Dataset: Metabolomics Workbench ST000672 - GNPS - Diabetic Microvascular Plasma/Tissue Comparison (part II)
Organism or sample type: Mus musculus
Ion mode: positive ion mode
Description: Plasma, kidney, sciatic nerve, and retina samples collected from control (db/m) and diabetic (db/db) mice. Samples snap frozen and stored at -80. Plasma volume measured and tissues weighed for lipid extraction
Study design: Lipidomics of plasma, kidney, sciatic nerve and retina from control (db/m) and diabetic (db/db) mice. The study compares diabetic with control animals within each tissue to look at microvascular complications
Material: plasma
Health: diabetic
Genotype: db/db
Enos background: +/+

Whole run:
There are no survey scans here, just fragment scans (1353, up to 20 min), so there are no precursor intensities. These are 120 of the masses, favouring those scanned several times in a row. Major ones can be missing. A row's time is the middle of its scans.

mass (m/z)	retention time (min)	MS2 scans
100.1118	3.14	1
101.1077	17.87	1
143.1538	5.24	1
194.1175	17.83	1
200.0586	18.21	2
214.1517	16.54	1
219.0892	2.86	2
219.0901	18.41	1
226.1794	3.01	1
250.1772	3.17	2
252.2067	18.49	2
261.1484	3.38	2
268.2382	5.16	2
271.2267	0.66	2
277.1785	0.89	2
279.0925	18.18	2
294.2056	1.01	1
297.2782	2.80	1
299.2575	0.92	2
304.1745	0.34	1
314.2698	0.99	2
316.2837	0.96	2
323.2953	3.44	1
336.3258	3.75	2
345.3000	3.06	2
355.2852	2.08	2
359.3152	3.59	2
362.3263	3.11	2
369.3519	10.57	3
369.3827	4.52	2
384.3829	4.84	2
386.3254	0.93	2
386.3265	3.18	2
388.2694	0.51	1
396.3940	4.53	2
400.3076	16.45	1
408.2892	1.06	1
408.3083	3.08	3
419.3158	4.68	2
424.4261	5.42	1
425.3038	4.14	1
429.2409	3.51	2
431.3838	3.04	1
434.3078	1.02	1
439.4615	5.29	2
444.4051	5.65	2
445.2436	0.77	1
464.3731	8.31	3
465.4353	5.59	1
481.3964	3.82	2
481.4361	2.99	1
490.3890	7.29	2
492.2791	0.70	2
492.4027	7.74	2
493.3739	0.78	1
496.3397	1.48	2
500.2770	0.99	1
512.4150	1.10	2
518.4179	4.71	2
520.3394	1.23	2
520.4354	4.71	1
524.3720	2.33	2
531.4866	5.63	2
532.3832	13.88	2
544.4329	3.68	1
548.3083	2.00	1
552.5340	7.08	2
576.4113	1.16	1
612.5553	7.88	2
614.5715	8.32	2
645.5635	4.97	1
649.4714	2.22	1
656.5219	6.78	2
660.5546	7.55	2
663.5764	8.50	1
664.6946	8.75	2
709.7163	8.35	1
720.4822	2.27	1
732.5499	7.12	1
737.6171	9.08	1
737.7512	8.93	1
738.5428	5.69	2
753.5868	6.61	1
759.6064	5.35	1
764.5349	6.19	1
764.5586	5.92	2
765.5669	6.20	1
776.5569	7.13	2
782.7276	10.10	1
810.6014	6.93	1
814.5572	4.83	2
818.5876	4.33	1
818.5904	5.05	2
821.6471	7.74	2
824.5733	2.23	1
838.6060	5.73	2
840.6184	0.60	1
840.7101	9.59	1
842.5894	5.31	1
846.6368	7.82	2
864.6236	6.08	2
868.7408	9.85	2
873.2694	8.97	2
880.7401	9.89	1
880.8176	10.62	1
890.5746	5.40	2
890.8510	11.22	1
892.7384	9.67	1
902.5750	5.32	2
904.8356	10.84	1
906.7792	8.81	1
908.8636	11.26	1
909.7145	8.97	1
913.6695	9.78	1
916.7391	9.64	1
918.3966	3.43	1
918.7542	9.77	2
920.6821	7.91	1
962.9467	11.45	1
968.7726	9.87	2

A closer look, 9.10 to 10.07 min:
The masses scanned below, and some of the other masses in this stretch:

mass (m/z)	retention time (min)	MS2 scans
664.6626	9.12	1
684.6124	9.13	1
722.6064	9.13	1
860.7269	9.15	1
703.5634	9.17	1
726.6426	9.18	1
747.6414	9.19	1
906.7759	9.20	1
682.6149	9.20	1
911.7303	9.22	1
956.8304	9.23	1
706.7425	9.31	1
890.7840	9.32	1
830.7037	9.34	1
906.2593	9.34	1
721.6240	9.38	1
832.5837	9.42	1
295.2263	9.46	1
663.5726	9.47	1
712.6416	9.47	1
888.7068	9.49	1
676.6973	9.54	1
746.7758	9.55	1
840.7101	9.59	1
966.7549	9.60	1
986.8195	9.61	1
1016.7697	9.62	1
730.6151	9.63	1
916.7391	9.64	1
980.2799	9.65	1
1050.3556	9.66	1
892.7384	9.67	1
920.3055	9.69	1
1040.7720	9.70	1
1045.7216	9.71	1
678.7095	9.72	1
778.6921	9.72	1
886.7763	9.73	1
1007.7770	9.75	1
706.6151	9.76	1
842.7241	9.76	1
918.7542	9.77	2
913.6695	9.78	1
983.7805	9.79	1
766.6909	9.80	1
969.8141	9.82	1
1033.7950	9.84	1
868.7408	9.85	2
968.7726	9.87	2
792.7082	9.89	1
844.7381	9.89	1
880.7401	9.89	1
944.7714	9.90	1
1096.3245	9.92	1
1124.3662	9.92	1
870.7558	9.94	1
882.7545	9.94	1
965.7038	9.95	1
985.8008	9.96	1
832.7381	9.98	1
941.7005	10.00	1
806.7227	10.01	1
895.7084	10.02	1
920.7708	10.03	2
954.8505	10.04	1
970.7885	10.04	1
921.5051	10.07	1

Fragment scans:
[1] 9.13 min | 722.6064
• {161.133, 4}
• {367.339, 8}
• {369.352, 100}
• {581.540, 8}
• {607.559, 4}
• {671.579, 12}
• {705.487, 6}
Best ion formula, uncertain: C47H80NO4+.
Peak assignments:
- 161.133: C12H17+
- 367.339: C27H43+
- 369.352: C27H45+

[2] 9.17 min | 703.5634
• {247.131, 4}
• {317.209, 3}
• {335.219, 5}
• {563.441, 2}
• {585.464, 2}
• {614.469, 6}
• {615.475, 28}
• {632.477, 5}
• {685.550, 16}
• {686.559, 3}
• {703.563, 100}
Likely the lipid CE 18:2;O2 (C45H76O4, [M+Na]+). This ion alone may not settle the call.
Peak assignments:
- 247.131: C13H20NaO3+
- 317.209: C18H30NaO3+
- 335.219: C18H32NaO4+
- 563.441: C36H60NaO3+
- 585.464: C39H62NaO2+
- 615.475: C40H64NaO3+
- 632.477: C40H65NaO4+•
- 685.550: C45H74NaO3+
- 686.559: C45H75NaO3+•
- 703.563: C45H76NaO4+ (precursor)

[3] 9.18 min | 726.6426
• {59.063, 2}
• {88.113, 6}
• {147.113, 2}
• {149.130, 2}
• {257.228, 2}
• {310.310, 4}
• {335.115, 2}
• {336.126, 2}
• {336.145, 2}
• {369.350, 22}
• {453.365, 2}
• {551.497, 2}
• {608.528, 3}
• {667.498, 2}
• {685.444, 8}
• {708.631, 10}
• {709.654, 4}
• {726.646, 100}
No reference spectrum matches. No formula scored well. Neutral losses: H2O to 708.631. Small ions: 88.113 C5H14N+.

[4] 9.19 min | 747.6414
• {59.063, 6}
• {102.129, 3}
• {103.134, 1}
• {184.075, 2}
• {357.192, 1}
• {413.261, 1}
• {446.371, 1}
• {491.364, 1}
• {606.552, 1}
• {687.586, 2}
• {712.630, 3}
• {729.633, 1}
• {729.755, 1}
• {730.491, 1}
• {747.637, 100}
Best ion formula, uncertain: C49H83N2O3+. This ion alone may not settle the call.

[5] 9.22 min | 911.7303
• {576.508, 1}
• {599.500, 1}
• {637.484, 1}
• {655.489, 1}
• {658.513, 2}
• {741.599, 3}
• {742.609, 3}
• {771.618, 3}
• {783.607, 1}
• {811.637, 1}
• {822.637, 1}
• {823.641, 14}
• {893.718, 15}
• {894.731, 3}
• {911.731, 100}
Best ion formula, uncertain: C55H100NaO8+.
Peak assignments:
- 599.500: C37H68NaO4+
- 637.484: C39H66NaO5+
- 655.489: C39H68NaO6+
- 658.513: C39H71NaO6+•
- 771.618: C48H83O7+
- 783.607: C47H84NaO7+
- 823.641: C50H88NaO7+
- 893.718: C55H98NaO7+
- 894.731: C55H99NaO7+•
- 911.731: C55H100NaO8+ (precursor)

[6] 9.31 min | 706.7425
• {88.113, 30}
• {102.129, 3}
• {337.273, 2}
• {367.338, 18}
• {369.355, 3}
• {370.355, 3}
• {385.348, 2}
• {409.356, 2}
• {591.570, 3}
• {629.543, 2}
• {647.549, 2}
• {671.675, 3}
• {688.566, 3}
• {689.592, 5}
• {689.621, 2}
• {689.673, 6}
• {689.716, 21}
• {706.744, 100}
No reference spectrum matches. No formula scored well. Neutral losses: NH3 to 689.716. Small ions: 102.129 C6H16N+, 88.113 C5H14N+.

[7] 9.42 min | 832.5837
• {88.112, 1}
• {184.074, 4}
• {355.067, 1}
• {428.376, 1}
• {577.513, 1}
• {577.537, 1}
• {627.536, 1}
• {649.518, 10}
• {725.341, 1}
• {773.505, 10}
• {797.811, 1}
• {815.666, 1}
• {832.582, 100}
C46H84NNaO8P+; most likely C46H84NO8P as [M+Na]+. No structure assigned.
Peak assignments:
- 88.112: C5H14N+
- 428.376: C25H50NO4+
- 577.537: C41H69O+
- 832.582: C46H84NNaO8P+ (precursor)

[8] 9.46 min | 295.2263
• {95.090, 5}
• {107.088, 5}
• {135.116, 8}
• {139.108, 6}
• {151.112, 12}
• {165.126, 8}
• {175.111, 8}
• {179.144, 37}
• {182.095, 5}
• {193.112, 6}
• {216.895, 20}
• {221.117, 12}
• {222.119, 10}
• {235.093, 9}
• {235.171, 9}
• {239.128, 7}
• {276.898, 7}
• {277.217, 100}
A weak lead: FA 18:3;O, C18H30O3, [M+H]+.
Peak assignments:
- 151.112: C10H15O+
- 179.144: C12H19O+
- 235.171: C15H23O2+
- 277.217: C18H29O2+

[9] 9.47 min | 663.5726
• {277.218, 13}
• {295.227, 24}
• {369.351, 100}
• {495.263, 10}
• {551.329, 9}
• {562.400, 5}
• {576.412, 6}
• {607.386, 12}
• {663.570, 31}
C45H75O3+; most likely C45H74O3 as [M+H]+. No structure assigned. Likely class: Steroids and steroid derivatives.
Possible structures for C45H74O3 [M+H]+ (probability):
- CCCCCc1oc(CCCCCCC(=O)OC2CCC3(C)C(=CCC4C3CCC3(C)C(C(C)CCCC(C)C)CCC43)C2)c(C)c1C, p=0.14
- not listed, p=0.86
Peak assignments:
- 277.218: C18H29O2+
- 295.227: C18H31O3+
- 369.351: C27H45+
- 663.570: C45H75O3+ (precursor)

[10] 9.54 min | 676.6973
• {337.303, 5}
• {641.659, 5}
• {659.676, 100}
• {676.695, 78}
Best ion formula, uncertain: C45H90NO2+.
Possible structures for C45H86O2 [M+NH4]+ (probability):
- [(9Z,12Z)-octadeca-9,12-dienyl] heptacosanoate, CCCCCC=CCC=CCCCCCCCCOC(=O)CCCCCCCCCCCCCCCCCCCCCCCCCC, p=0.16
- heptacosyl (9Z,12Z)-octadeca-9,12-dienoate, CCCCCC=CCC=CCCCCCCCC(=O)OCCCCCCCCCCCCCCCCCCCCCCCCCCC, p=0.05
- not listed, p=0.79
Peak assignments:
- 641.659: C45H85O+
- 659.676: C45H87O2+
- 676.695: C45H90NO2+ (precursor)

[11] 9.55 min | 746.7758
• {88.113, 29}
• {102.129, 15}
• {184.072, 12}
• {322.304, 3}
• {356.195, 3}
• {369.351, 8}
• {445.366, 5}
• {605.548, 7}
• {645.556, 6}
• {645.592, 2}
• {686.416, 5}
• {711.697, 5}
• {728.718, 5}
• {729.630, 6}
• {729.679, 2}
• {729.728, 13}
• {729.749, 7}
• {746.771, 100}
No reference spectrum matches. No formula scored well. Neutral losses: NH3 to 729.749. Small ions: 102.129 C6H16N+.

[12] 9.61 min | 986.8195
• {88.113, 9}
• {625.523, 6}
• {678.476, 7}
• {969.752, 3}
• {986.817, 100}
Best ion formula, uncertain: C64H108NO6+.
Peak assignments:
- 678.476: C42H64NO6+
- 986.817: C64H108NO6+ (precursor)

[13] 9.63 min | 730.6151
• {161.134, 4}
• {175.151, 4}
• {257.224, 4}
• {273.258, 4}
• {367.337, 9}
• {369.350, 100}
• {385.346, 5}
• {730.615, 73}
Likely the lipid CE 22:6;O (C49H76O3, [M+NH4]+).
Peak assignments:
- 273.258: C20H33+
- 367.337: C27H43+
- 369.350: C27H45+
- 385.346: C27H45O+
- 730.615: C49H80NO3+ (precursor)

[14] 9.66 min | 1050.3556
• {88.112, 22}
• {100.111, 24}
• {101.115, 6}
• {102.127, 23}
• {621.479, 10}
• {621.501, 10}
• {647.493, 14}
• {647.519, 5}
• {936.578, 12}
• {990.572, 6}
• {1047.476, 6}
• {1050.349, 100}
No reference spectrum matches. No formula scored well. Small ions: 102.127 C6H16N+, 88.112 C5H14N+.

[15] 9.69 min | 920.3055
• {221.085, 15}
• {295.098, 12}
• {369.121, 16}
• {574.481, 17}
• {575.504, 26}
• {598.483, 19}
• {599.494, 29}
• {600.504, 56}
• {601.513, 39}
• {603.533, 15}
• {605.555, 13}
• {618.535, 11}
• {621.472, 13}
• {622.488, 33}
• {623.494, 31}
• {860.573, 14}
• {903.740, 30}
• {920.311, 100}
Likely siloxane background ion. This scan alone may not settle the call.

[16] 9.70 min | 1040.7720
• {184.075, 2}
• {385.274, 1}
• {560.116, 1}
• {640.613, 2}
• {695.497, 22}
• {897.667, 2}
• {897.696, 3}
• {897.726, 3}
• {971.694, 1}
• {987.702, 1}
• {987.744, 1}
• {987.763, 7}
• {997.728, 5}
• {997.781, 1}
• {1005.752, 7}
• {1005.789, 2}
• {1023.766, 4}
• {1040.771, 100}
Best ion formula, uncertain: C69H102NO6+. This scan alone may not settle the call.
Peak assignments:
- 184.075: C12H10NO+
- 385.274: C25H37O3+
- 695.497: C46H65NO4+•
- 897.726: C67H93+
- 987.744: C66H99O6+
- 987.763: C66H101NO5+•
- 997.728: C67H97O6+
- 1005.752: C69H99NO4+•
- 1023.766: C69H101NO5+•
- 1040.771: C69H102NO6+ (precursor)

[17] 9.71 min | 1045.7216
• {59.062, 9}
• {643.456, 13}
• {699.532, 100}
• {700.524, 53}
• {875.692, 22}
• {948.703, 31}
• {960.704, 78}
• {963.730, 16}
Best ion formula, uncertain: C69H98NaO6+.
Peak assignments:
- 643.456: C46H59O2+
- 963.730: C67H95O4+

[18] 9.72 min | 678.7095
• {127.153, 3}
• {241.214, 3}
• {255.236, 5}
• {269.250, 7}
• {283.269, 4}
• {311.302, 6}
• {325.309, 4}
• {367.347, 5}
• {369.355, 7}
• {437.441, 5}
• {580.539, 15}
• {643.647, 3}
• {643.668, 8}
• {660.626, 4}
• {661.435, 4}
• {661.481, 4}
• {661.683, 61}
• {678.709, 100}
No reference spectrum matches. Formula candidates: C45H92NO2+, score 0.82. Top candidate: [M+NH4]+ of C45H88O2. Under C45H92NO2+: assigned ions: 661.683 C45H89O2+, 325.309 C21H41O2+, 269.250 C17H33O2+. Neutral losses: NH3 to 661.683.

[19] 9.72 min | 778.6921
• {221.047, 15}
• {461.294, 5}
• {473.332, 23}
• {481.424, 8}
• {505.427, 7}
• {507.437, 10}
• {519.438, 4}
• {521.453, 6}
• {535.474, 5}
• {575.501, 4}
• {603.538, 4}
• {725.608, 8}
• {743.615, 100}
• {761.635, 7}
Composition C48H92NO6+; not identified further.

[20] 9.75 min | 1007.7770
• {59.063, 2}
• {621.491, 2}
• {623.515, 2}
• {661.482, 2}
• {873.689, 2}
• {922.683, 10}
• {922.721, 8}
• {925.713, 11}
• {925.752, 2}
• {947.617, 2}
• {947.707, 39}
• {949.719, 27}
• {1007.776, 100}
Best ion formula, uncertain: C65H103N2O6+. This ion alone may not settle the call.
Peak assignments:
- 621.491: C41H65O4+
- 623.515: C40H67N2O3+
- 661.482: C43H65O5+
- 922.683: C59H90N2O6+•
- 925.713: C64H93O4+
- 925.752: C64H97N2O2+
- 947.707: C62H93NO6+•
- 949.719: C62H95NO6+•
- 1007.776: C65H103N2O6+ (precursor)

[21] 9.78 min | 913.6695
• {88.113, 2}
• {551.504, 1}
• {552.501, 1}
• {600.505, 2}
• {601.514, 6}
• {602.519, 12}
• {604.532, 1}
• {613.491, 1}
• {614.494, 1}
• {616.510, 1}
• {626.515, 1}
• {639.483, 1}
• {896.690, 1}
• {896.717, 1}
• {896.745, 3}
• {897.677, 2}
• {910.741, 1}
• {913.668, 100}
Best ion formula, uncertain: C57H94KO6+.
Peak assignments:
- 551.504: C35H67O4+
- 600.505: C41H69K+•
- 601.514: C41H70K+
- 602.519: C41H71K+•
- 913.668: C57H94KO6+ (precursor)

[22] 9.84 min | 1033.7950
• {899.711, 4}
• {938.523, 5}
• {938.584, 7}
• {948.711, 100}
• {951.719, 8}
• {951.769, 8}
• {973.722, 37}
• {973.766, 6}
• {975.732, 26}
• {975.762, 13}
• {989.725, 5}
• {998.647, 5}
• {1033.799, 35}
Best ion formula, uncertain: C67H105N2O6+. This ion alone may not settle the call.
Peak assignments:
- 948.711: C62H94NO6+
- 951.769: C66H99N2O2+
- 973.722: C64H95NO6+•
- 973.766: C66H101O5+
- 975.732: C64H97NO6+•
- 975.762: C64H99N2O5+
- 1033.799: C67H105N2O6+ (precursor)

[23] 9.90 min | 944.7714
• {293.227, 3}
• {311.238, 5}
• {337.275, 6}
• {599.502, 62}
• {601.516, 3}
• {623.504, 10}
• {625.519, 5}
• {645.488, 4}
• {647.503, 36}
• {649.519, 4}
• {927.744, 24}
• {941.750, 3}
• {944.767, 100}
Lipid: TG 58:10 (C61H98O6, [M+NH4]+). Sum composition; the individual chains are not resolved.
Peak assignments:
- 293.227: C22H29+
- 311.238: C22H31O+
- 337.275: C21H37O3+
- 599.502: C39H67O4+
- 623.504: C41H67O4+
- 625.519: C41H69O4+
- 645.488: C43H65O4+
- 647.503: C43H67O4+
- 649.519: C43H69O4+
- 927.744: C61H99O6+
- 944.767: C61H102NO6+ (precursor)

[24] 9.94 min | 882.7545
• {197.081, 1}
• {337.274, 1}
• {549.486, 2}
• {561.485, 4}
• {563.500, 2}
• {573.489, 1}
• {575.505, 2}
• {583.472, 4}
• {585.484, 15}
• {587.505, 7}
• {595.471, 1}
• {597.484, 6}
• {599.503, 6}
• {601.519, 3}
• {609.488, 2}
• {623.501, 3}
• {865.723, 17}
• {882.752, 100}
Composition C56H100NO6+; not identified further.

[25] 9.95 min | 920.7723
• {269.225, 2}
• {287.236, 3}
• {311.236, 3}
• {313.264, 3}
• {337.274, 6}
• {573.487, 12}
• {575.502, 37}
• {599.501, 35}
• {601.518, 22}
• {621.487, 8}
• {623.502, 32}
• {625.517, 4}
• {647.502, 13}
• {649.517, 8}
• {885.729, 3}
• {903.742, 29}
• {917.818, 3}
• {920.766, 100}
[M+NH4]+ of TG 56:8, C59H98O6 (rule-based lipid annotation).
Peak assignments:
- 269.225: C20H29+
- 287.236: C20H31O+
- 311.236: C22H31O+
- 337.274: C21H37O3+
- 573.487: C37H65O4+
- 575.502: C37H67O4+
- 599.501: C39H67O4+
- 601.518: C39H69O4+
- 621.487: C41H65O4+
- 623.502: C41H67O4+
- 625.517: C41H69O4+
- 647.502: C43H67O4+
- 649.517: C43H69O4+
- 885.729: C59H97O5+
- 903.742: C59H99O6+
- 920.766: C59H102NO6+ (precursor)

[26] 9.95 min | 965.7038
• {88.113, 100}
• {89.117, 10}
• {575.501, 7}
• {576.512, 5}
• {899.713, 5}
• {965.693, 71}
Comes out with scan 23, and together they fit one molecule, C61H98O6, as [M+NH4]+ there and [M+K]+ here. The ion is then C61H98KO6+.

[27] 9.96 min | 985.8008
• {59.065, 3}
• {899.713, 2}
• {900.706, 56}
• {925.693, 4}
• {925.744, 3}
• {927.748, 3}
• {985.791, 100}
Best ion formula, uncertain: C63H105N2O6+. This ion alone may not settle the call.
Peak assignments:
- 899.713: C59H95O6+
- 900.706: C58H94NO6+
- 925.744: C60H97N2O5+
- 927.748: C61H99O6+
- 985.791: C63H105N2O6+ (precursor)

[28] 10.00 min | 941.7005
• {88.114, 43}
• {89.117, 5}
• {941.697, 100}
Comes out with scan 25, and together they fit one molecule, C59H98O6, as [M+NH4]+ there and [M+K]+ here. The ion is then C59H98KO6+.

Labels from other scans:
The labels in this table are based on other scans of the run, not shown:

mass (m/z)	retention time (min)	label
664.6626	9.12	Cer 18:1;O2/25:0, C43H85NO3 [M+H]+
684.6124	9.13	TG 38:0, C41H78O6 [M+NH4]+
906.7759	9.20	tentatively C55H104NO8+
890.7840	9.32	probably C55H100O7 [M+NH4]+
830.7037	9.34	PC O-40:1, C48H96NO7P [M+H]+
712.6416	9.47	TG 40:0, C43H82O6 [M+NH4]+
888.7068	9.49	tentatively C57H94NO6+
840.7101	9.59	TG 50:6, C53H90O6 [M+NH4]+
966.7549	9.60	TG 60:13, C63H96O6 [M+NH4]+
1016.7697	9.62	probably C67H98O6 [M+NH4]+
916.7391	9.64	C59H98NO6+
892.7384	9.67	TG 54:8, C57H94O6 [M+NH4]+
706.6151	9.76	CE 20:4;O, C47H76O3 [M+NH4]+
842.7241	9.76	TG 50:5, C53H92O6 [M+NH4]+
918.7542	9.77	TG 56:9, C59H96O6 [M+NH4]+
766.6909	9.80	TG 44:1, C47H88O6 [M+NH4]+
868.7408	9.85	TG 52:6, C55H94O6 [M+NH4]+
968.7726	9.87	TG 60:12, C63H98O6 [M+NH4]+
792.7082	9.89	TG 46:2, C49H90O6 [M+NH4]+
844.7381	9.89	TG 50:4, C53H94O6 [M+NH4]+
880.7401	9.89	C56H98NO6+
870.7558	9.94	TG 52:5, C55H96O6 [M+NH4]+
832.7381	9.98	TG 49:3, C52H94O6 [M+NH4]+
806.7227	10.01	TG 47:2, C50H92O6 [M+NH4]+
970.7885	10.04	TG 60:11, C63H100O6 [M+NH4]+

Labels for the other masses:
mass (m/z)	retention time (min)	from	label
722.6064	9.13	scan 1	tentatively C47H80NO4+
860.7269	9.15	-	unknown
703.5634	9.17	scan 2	likely CE 18:2;O2, C45H76O4 [M+Na]+
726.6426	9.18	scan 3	unknown
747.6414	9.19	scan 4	tentatively C49H83N2O3+
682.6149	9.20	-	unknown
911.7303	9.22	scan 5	tentatively C55H100NaO8+
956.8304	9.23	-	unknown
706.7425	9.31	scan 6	unknown
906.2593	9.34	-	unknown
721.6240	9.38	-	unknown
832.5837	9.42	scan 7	probably C46H84NO8P [M+Na]+
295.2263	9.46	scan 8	tentatively FA 18:3;O, C18H30O3 [M+H]+
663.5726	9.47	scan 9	probably C45H74O3 [M+H]+
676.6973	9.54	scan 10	tentatively C45H90NO2+
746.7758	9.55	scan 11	unknown
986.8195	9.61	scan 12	tentatively C64H108NO6+
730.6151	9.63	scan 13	likely CE 22:6;O, C49H76O3 [M+NH4]+
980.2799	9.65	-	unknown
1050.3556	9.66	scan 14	unknown
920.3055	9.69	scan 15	probably a siloxane background ion
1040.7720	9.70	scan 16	tentatively C69H102NO6+
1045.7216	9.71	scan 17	tentatively C69H98NaO6+
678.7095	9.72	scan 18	unknown
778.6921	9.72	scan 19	probably C48H92NO6+
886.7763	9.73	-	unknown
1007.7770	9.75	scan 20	tentatively C65H103N2O6+
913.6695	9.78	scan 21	tentatively C57H94KO6+
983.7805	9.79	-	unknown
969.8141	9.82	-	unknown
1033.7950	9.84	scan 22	tentatively C67H105N2O6+
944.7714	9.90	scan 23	TG 58:10, C61H98O6 [M+NH4]+
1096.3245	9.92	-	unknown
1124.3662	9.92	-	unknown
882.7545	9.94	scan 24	probably C56H100NO6+
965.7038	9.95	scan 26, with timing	probably [M+K]+ of the molecule that gives 944.7714 (TG 58:10)
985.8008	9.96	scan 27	tentatively C63H105N2O6+
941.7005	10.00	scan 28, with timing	probably [M+K]+ of the molecule that gives 920.7708 (TG 56:8)
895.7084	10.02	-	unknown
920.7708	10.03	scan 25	TG 56:8, C59H98O6 [M+NH4]+
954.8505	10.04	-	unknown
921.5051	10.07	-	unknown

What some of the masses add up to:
- At 9.90 min, 2 masses probably come from one molecule, TG 58:10 (C61H98O6): 944.7714 [M+NH4]+ and 965.7038 [M+K]+.
- At 10.03 min, 2 masses probably come from one molecule, TG 56:8 (C59H98O6): 920.7708 [M+NH4]+ and 941.7005 [M+K]+.